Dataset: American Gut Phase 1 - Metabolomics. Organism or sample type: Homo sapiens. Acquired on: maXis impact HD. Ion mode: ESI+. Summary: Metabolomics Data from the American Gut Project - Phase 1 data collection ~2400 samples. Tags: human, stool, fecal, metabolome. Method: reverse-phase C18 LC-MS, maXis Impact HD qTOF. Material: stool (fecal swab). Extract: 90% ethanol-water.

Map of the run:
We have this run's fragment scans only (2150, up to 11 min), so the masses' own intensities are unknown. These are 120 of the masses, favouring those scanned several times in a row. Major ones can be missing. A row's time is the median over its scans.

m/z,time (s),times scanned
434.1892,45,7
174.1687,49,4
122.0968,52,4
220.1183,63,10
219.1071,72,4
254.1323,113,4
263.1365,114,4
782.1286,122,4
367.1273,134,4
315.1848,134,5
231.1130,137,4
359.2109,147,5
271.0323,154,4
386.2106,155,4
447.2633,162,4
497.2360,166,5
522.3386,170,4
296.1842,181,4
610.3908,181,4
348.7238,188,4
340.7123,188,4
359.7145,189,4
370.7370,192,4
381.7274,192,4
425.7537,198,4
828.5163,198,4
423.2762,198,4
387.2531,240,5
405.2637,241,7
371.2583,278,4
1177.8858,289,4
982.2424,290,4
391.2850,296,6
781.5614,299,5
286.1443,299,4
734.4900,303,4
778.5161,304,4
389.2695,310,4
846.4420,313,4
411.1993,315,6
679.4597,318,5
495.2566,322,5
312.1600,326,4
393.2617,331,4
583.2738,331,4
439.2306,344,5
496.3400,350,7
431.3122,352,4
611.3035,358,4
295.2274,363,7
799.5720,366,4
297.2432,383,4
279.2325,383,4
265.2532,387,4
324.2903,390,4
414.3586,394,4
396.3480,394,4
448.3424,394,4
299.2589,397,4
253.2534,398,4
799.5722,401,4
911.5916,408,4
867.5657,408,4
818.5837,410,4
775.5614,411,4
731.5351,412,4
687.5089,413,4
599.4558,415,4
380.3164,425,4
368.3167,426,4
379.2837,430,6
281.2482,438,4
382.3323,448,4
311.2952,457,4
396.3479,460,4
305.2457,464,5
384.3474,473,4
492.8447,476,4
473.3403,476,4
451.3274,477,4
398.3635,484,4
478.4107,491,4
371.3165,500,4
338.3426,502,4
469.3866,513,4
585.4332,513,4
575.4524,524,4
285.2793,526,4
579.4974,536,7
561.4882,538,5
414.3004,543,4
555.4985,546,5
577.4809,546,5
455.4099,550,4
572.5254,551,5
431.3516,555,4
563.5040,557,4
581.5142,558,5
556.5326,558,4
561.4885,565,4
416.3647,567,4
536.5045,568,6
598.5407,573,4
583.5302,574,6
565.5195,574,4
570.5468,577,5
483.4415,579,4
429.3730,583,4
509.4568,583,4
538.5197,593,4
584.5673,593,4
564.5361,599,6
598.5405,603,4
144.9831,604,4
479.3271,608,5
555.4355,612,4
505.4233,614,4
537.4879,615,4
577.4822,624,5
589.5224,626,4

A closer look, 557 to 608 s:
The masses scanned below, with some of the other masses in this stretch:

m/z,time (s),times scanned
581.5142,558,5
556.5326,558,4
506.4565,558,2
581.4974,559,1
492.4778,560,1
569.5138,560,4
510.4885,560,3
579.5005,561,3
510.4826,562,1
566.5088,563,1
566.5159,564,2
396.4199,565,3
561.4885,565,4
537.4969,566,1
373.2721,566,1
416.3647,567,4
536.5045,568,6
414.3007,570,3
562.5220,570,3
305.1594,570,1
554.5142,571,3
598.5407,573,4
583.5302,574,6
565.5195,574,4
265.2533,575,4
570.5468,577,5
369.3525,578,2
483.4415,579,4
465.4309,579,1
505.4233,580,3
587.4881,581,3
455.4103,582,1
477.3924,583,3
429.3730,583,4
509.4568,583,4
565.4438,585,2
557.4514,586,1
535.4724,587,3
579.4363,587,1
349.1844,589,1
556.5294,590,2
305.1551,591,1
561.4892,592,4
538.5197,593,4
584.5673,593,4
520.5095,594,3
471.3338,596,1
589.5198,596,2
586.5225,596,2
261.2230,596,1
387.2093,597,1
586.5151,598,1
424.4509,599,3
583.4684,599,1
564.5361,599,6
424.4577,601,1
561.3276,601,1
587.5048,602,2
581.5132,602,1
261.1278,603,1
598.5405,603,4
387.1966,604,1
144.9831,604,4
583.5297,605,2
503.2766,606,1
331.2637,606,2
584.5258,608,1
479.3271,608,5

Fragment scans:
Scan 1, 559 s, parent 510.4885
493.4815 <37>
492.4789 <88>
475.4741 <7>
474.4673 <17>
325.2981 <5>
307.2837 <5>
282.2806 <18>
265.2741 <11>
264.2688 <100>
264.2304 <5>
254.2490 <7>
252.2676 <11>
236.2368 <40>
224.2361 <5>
Lipid: Cer 32:1;O2 (C32H63NO3, [M+H]+).
Annotated peaks:
  236.2368: C16H30N+
  254.2490: C16H32NO+
  264.2688: C18H34N+
  282.2806: C18H36NO+
  474.4673: C32H60NO+ (loss of 2 H2O)
  492.4789: C32H62NO2+ (loss of H2O)

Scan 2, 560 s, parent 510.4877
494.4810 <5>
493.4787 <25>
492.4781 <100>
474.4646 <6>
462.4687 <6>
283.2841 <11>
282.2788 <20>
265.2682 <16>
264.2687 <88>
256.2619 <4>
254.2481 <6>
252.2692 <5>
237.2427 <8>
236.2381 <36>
Level 3: Cer 32:1;O2 | C32H63NO3 | [M+H]+.
Annotated peaks:
  236.2381: C16H30N+
  252.2692: C17H34N+
  254.2481: C16H32NO+
  264.2687: C18H34N+
  282.2788: C18H36NO+
  462.4687: C31H60NO+ (loss of CH4O2)
  492.4781: C32H62NO2+ (loss of H2O)

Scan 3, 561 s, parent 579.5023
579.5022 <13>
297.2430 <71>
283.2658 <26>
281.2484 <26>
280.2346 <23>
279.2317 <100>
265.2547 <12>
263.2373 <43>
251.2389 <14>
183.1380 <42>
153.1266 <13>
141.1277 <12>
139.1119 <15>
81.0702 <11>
Fragments with one fitting formula: 141.1277 C9H17O+, 81.0702 C6H9+. No confident formula. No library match.

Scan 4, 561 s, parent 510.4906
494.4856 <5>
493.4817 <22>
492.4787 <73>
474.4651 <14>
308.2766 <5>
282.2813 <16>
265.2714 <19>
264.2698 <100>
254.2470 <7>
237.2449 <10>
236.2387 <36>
Fragments are those of a ceramide. Mass fits Cer 32:1;O2, C32H63NO3, as [M+H]+. Only the total of carbons and double bonds is known.
Annotated peaks:
  236.2387: C16H30N+
  264.2698: C18H34N+
  492.4787: C32H62NO2+ (loss of H2O)

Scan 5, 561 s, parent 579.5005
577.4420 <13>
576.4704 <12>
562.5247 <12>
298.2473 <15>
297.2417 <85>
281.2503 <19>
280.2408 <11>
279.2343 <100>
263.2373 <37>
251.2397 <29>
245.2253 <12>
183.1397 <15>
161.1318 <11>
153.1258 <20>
Tentative composition C36H67O5+. This scan alone may not settle the call.

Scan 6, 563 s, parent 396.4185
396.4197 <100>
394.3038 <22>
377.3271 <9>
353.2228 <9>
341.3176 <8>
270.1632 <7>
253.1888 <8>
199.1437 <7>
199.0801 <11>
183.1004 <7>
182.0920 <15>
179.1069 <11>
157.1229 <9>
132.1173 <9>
Tentative composition C26H54NO+. This scan alone may not settle the call.

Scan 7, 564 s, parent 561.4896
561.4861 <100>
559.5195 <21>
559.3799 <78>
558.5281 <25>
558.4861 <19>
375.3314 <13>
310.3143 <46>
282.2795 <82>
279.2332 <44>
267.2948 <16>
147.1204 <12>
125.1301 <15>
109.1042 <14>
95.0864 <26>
Tentative composition C36H65O4+. This scan alone may not settle the call.

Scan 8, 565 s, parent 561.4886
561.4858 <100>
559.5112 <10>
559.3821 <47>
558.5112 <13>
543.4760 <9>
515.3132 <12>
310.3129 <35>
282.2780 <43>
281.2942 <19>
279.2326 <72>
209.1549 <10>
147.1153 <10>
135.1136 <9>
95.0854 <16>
Fragments with one fitting formula: 135.1136 C5H15N2O2+, 95.0854 C7H11+. No confident formula. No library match.

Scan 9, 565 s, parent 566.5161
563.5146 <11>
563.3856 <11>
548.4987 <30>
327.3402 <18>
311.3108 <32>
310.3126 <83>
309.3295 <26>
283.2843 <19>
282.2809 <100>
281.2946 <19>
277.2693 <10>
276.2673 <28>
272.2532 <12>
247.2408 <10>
Tentative composition C35H68NO4+. This scan alone may not settle the call.

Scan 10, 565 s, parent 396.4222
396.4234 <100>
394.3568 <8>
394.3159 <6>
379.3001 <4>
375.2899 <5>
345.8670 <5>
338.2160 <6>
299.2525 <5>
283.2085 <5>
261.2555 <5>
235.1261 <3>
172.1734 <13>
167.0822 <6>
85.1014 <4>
Tentative composition C26H54NO+. This scan alone may not settle the call.

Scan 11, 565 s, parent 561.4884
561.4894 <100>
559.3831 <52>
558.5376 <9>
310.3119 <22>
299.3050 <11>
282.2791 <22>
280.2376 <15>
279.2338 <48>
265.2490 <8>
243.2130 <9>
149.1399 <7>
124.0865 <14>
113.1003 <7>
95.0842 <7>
Tentative composition C36H65O4+.

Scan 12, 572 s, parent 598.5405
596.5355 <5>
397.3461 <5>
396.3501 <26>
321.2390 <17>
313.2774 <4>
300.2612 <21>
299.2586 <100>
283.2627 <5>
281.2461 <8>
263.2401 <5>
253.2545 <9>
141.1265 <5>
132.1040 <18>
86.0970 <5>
Composition C36H72NO5+; not identified further. (p = 0.97).
Annotated peaks:
  283.2627: C18H35O2+
  299.2586: C18H35O3+
  396.3501: C24H46NO3+

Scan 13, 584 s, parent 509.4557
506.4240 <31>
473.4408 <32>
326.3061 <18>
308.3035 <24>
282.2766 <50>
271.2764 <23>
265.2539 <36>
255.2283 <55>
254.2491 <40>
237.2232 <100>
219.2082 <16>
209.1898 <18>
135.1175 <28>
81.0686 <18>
Tentative composition C32H61O4+.

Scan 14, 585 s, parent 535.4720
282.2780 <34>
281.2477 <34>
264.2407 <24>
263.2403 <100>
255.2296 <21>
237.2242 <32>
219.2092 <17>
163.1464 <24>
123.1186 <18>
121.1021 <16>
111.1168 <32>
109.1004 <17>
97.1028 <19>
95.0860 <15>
Composition C34H63O4+; not identified further. Much of the strong signal is not assigned to this ion.

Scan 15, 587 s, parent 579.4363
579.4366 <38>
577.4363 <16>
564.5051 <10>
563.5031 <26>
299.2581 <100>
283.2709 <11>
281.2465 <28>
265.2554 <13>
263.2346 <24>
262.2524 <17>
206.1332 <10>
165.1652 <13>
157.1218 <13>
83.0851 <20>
Fragments with one fitting formula: 83.0851 C6H11+. No confident formula. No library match.

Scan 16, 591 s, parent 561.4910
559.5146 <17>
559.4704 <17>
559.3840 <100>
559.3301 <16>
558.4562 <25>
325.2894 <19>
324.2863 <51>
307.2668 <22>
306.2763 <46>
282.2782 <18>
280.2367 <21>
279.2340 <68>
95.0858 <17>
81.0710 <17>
Composition C36H65O4+; not identified further. This scan alone may not settle the call. Much of the strong signal is not assigned to this ion.

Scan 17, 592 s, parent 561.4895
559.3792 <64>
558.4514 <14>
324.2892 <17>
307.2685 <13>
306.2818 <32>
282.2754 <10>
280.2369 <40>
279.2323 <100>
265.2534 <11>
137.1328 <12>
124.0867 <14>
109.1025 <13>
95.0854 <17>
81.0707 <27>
Composition C36H65O4+; not identified further. This scan alone may not settle the call.

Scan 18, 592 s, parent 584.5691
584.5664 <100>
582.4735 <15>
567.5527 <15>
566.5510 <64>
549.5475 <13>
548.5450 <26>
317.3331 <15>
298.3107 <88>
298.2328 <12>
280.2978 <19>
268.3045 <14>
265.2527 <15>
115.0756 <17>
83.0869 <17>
Fragments with one fitting formula: 115.0756 C6H11O2+. No confident formula. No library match.

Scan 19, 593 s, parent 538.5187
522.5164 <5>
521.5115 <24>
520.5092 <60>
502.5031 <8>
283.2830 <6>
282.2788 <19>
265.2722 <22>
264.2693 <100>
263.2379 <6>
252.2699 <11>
ceramide; Cer 18:1;O2/16:0; C34H67NO3; [M+H]+.
Annotated peaks:
  252.2699: C17H34N+
  263.2379: C18H31O+
  264.2693: C18H34N+
  282.2788: C18H36NO+
  520.5092: C34H66NO2+ (loss of H2O)

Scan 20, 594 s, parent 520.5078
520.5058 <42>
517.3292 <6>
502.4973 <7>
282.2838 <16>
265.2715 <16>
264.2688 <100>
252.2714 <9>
Comes out with scan 19, and the two masses fit one molecule, C34H67NO3, as [M+H]+ there and [M+H-H2O]+ here. So this ion is probably C34H66NO2+.
Annotated peaks:
  264.2688: C18H34N+
  502.4973: C34H64NO+ (loss of H2O)
  520.5058: C34H66NO2+ precursor

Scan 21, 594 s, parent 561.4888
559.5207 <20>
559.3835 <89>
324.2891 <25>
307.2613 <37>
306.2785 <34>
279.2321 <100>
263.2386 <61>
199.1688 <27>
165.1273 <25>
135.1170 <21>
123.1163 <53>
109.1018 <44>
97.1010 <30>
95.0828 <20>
Composition C36H65O4+; not identified further.

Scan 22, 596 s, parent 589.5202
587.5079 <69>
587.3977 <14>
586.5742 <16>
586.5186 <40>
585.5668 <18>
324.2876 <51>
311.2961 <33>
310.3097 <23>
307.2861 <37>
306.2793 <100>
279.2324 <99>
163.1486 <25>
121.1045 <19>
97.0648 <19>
Tentative composition C38H69O4+.

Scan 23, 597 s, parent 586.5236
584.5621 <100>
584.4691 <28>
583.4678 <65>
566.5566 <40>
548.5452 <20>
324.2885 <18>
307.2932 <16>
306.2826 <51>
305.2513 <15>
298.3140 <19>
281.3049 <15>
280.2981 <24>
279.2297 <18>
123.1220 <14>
No confident formula. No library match.

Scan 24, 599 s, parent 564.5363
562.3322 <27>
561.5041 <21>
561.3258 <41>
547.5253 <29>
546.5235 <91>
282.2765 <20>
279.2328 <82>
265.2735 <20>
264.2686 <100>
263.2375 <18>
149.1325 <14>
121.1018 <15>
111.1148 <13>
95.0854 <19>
Likely formula C36H69NO3 ([M+H]+, ion C36H70NO3+). (p = 0.77). Class: Sphingolipids.
Annotated peaks:
  95.0854: C7H11+
  121.1018: C9H13+
  149.1325: C11H17+
  263.2375: C18H31O+
  264.2686: C18H34N+
  279.2328: C18H31O2+
  546.5235: C36H68NO2+ (loss of H2O)

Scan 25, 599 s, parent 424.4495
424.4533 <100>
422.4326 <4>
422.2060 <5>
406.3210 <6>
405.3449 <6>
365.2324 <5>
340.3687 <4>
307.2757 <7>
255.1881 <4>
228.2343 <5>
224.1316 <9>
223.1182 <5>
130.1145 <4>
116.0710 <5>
Tentative composition C28H58NO+. This scan alone may not settle the call.

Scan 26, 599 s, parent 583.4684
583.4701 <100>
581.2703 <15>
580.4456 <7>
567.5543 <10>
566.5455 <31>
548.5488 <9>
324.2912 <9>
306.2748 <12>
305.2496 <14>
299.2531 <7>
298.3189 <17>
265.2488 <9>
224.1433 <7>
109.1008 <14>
Fragments with one fitting formula: 109.1008 C8H13+. No confident formula. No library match.

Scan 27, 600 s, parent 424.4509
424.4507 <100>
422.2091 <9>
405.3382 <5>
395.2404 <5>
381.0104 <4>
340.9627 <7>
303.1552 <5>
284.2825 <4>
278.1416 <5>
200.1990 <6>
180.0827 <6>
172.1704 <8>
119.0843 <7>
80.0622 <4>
Tentative composition C28H58NO+. This scan alone may not settle the call.

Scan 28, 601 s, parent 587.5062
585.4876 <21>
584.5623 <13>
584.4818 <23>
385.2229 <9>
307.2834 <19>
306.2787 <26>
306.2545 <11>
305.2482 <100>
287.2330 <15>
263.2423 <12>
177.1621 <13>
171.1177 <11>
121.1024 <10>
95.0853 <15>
Tentative composition C38H67O4+. This scan alone may not settle the call.

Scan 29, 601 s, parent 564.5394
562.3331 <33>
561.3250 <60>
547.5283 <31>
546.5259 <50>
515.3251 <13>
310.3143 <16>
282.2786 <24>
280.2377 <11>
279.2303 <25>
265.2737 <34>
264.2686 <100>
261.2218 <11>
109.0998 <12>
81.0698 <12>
Likely formula C36H69NO3 ([M+H]+, ion C36H70NO3+).

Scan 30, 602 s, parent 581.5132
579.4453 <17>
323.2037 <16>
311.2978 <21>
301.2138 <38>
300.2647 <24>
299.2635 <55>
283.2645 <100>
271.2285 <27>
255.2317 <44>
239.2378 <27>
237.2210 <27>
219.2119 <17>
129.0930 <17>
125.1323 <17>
Tentative composition C36H69O5+.

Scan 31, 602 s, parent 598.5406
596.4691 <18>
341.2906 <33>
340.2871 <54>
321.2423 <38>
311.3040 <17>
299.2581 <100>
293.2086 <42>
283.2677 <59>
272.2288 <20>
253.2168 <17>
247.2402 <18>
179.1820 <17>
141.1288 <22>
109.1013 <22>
Likely formula C36H68O5 ([M+NH4]+, ion C36H72NO5+).

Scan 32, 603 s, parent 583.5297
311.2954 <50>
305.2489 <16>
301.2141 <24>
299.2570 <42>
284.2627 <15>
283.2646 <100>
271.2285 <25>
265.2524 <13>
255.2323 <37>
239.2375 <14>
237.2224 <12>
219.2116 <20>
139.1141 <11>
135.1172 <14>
Likely formula C36H70O5 ([M+H]+, ion C36H71O5+). (p = 0.76).
Annotated peaks:
  135.1172: C10H15+
  219.2116: C16H27+
  237.2224: C16H29O+
  239.2375: C16H31O+
  255.2323: C16H31O2+
  265.2524: C18H33O+
  271.2285: C16H31O3+
  283.2646: C18H35O2+
  305.2489: C20H33O2+
  311.2954: C20H39O2+
Candidates for C36H70O5 [M+H]+, with the chance of each:
  12-(12-hydroxyoctadecanoyloxy)octadecanoic acid, CCCCCCC(O)CCCCCCCCCCC(=O)OC(CCCCCC)CCCCCCCCCCC(=O)O: 0.39
  2-(2-hexadecanoyloxyethoxy)ethyl hexadecanoate, CCCCCCCCCCCCCCCC(=O)OCCOCCOC(=O)CCCCCCCCCCCCCCC: 0.15
  12-(7-hydroxyoctadecanoyloxy)octadecanoic acid, CCCCCCCCCCCC(O)CCCCCC(=O)OC(CCCCCC)CCCCCCCCCCC(=O)O: 0.09
  other: 0.37

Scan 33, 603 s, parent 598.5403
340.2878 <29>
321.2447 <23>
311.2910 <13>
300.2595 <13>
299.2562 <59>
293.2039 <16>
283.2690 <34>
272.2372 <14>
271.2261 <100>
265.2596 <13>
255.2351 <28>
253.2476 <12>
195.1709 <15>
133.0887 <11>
Tentative composition C36H72NO5+.

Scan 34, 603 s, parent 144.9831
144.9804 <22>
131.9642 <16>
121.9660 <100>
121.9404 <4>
Tentative composition C5H2N2NaS+. This scan alone may not settle the call. Much of the strong signal is not assigned to this ion.

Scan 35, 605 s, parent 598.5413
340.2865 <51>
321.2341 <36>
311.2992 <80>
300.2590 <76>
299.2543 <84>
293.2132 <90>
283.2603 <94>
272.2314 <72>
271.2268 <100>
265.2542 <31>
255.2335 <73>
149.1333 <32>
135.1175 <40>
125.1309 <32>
Tentative composition C36H72NO5+. Much of the strong signal is not assigned to this ion.

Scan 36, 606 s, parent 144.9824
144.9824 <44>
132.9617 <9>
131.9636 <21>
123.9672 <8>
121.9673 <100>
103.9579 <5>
Reads as inorganic or metal-containing ion. (p = 0.80)

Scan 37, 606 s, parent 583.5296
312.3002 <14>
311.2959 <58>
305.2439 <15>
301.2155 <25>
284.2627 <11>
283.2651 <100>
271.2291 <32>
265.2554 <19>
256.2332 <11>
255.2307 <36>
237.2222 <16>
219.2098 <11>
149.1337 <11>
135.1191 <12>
Likely formula C36H70O5 ([M+H]+, ion C36H71O5+). (p = 0.74).
Annotated peaks:
  149.1337: C11H17+
  237.2222: C16H29O+
  283.2651: C18H35O2+
  311.2959: C20H39O2+
Candidates for C36H70O5 [M+H]+, with the chance of each:
  12-(12-hydroxyoctadecanoyloxy)octadecanoic acid, CCCCCCC(O)CCCCCCCCCCC(=O)OC(CCCCCC)CCCCCCCCCCC(=O)O: 0.14
  2-(2-hexadecanoyloxyethoxy)ethyl hexadecanoate, CCCCCCCCCCCCCCCC(=O)OCCOCCOC(=O)CCCCCCCCCCCCCCC: 0.14
  12-(7-hydroxyoctadecanoyloxy)octadecanoic acid, CCCCCCCCCCCC(O)CCCCCC(=O)OC(CCCCCC)CCCCCCCCCCC(=O)O: 0.05
  4-(12-hydroxyoctadecanoyloxy)octadecanoic acid, CCCCCCCCCCCCCCC(CCC(=O)O)OC(=O)CCCCCCCCCCC(O)CCCCCC: 0.03
  2-(12-hydroxyoctadecanoyloxy)octadecanoic acid, CCCCCCCCCCCCCCCCC(OC(=O)CCCCCCCCCCC(O)CCCCCC)C(=O)O: 0.03
  other: 0.61

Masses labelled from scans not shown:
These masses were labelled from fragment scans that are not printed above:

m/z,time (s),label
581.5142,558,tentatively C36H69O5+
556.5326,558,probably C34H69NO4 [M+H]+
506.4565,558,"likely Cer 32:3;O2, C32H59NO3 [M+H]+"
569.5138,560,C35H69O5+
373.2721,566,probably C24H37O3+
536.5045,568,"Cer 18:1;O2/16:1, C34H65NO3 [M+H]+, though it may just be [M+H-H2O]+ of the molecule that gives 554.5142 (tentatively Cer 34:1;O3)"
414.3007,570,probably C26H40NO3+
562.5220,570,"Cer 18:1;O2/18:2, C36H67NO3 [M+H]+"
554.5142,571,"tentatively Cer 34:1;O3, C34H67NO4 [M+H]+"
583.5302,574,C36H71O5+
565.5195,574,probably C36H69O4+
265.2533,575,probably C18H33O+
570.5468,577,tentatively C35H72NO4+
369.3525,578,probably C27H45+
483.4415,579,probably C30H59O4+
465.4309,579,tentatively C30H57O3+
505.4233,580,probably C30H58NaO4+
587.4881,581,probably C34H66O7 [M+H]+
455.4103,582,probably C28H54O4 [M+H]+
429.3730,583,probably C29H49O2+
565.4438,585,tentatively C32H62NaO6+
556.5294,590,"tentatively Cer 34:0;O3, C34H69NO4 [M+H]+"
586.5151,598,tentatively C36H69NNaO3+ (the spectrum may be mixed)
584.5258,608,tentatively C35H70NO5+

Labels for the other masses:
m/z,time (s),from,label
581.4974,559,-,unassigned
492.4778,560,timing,probably [M+H-H2O]+ of the molecule that gives 510.4885 (Cer 32:1;O2)
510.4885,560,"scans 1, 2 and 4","Cer 32:1;O2, C32H63NO3 [M+H]+"
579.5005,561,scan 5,tentatively C36H67O5+
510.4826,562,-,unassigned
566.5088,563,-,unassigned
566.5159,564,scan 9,tentatively C35H68NO4+
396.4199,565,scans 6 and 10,tentatively C26H54NO+
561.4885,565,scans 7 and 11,tentatively C36H65O4+
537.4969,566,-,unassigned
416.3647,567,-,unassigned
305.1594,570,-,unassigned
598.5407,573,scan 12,C36H72NO5+
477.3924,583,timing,probably [M+Na]+ of the molecule that gives 455.4103 (C28H54O4)
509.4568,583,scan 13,tentatively C32H61O4+
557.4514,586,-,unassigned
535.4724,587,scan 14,probably C34H63O4+ (the spectrum may be mixed)
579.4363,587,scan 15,unassigned
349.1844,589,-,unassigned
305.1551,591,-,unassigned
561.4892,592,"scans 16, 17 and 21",probably C36H65O4+ (the spectrum may be mixed)
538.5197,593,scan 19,"Cer 18:1;O2/16:0, C34H67NO3 [M+H]+"
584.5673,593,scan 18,unassigned
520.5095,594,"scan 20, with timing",probably [M+H-H2O]+ of the molecule that gives 538.5197 (Cer 18:1;O2/16:0)
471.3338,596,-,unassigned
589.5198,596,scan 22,tentatively C38H69O4+
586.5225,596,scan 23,unassigned
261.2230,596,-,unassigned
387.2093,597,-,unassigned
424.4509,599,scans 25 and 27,tentatively C28H58NO+
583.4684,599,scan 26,unassigned
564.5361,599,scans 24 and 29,probably C36H69NO3 [M+H]+
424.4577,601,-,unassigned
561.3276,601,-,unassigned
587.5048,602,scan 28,tentatively C38H67O4+
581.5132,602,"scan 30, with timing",probably [M+H]+ of the molecule that gives 598.5405 (C36H68O5)
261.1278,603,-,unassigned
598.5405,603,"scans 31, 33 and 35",probably C36H68O5 [M+NH4]+
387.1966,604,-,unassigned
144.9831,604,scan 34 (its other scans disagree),tentatively C5H2N2NaS+ (the spectrum may be mixed)
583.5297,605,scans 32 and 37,probably C36H70O5 [M+H]+
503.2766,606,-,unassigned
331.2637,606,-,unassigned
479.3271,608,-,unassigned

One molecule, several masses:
- At 560 s, 2 masses probably come from one molecule, Cer 32:1;O2 (C32H63NO3): 510.4885 [M+H]+ and 492.4778 [M+H-H2O]+.
- At 582 s, 2 masses probably come from one molecule, C28H54O4: 455.4103 [M+H]+ and 477.3924 [M+Na]+.
- At 593 s, 2 masses probably come from one molecule, Cer 18:1;O2/16:0 (C34H67NO3): 538.5197 [M+H]+ and 520.5095 [M+H-H2O]+.
- At 603 s, 2 masses probably come from one molecule, C36H68O5: 598.5405 [M+NH4]+ and 581.5132 [M+H]+.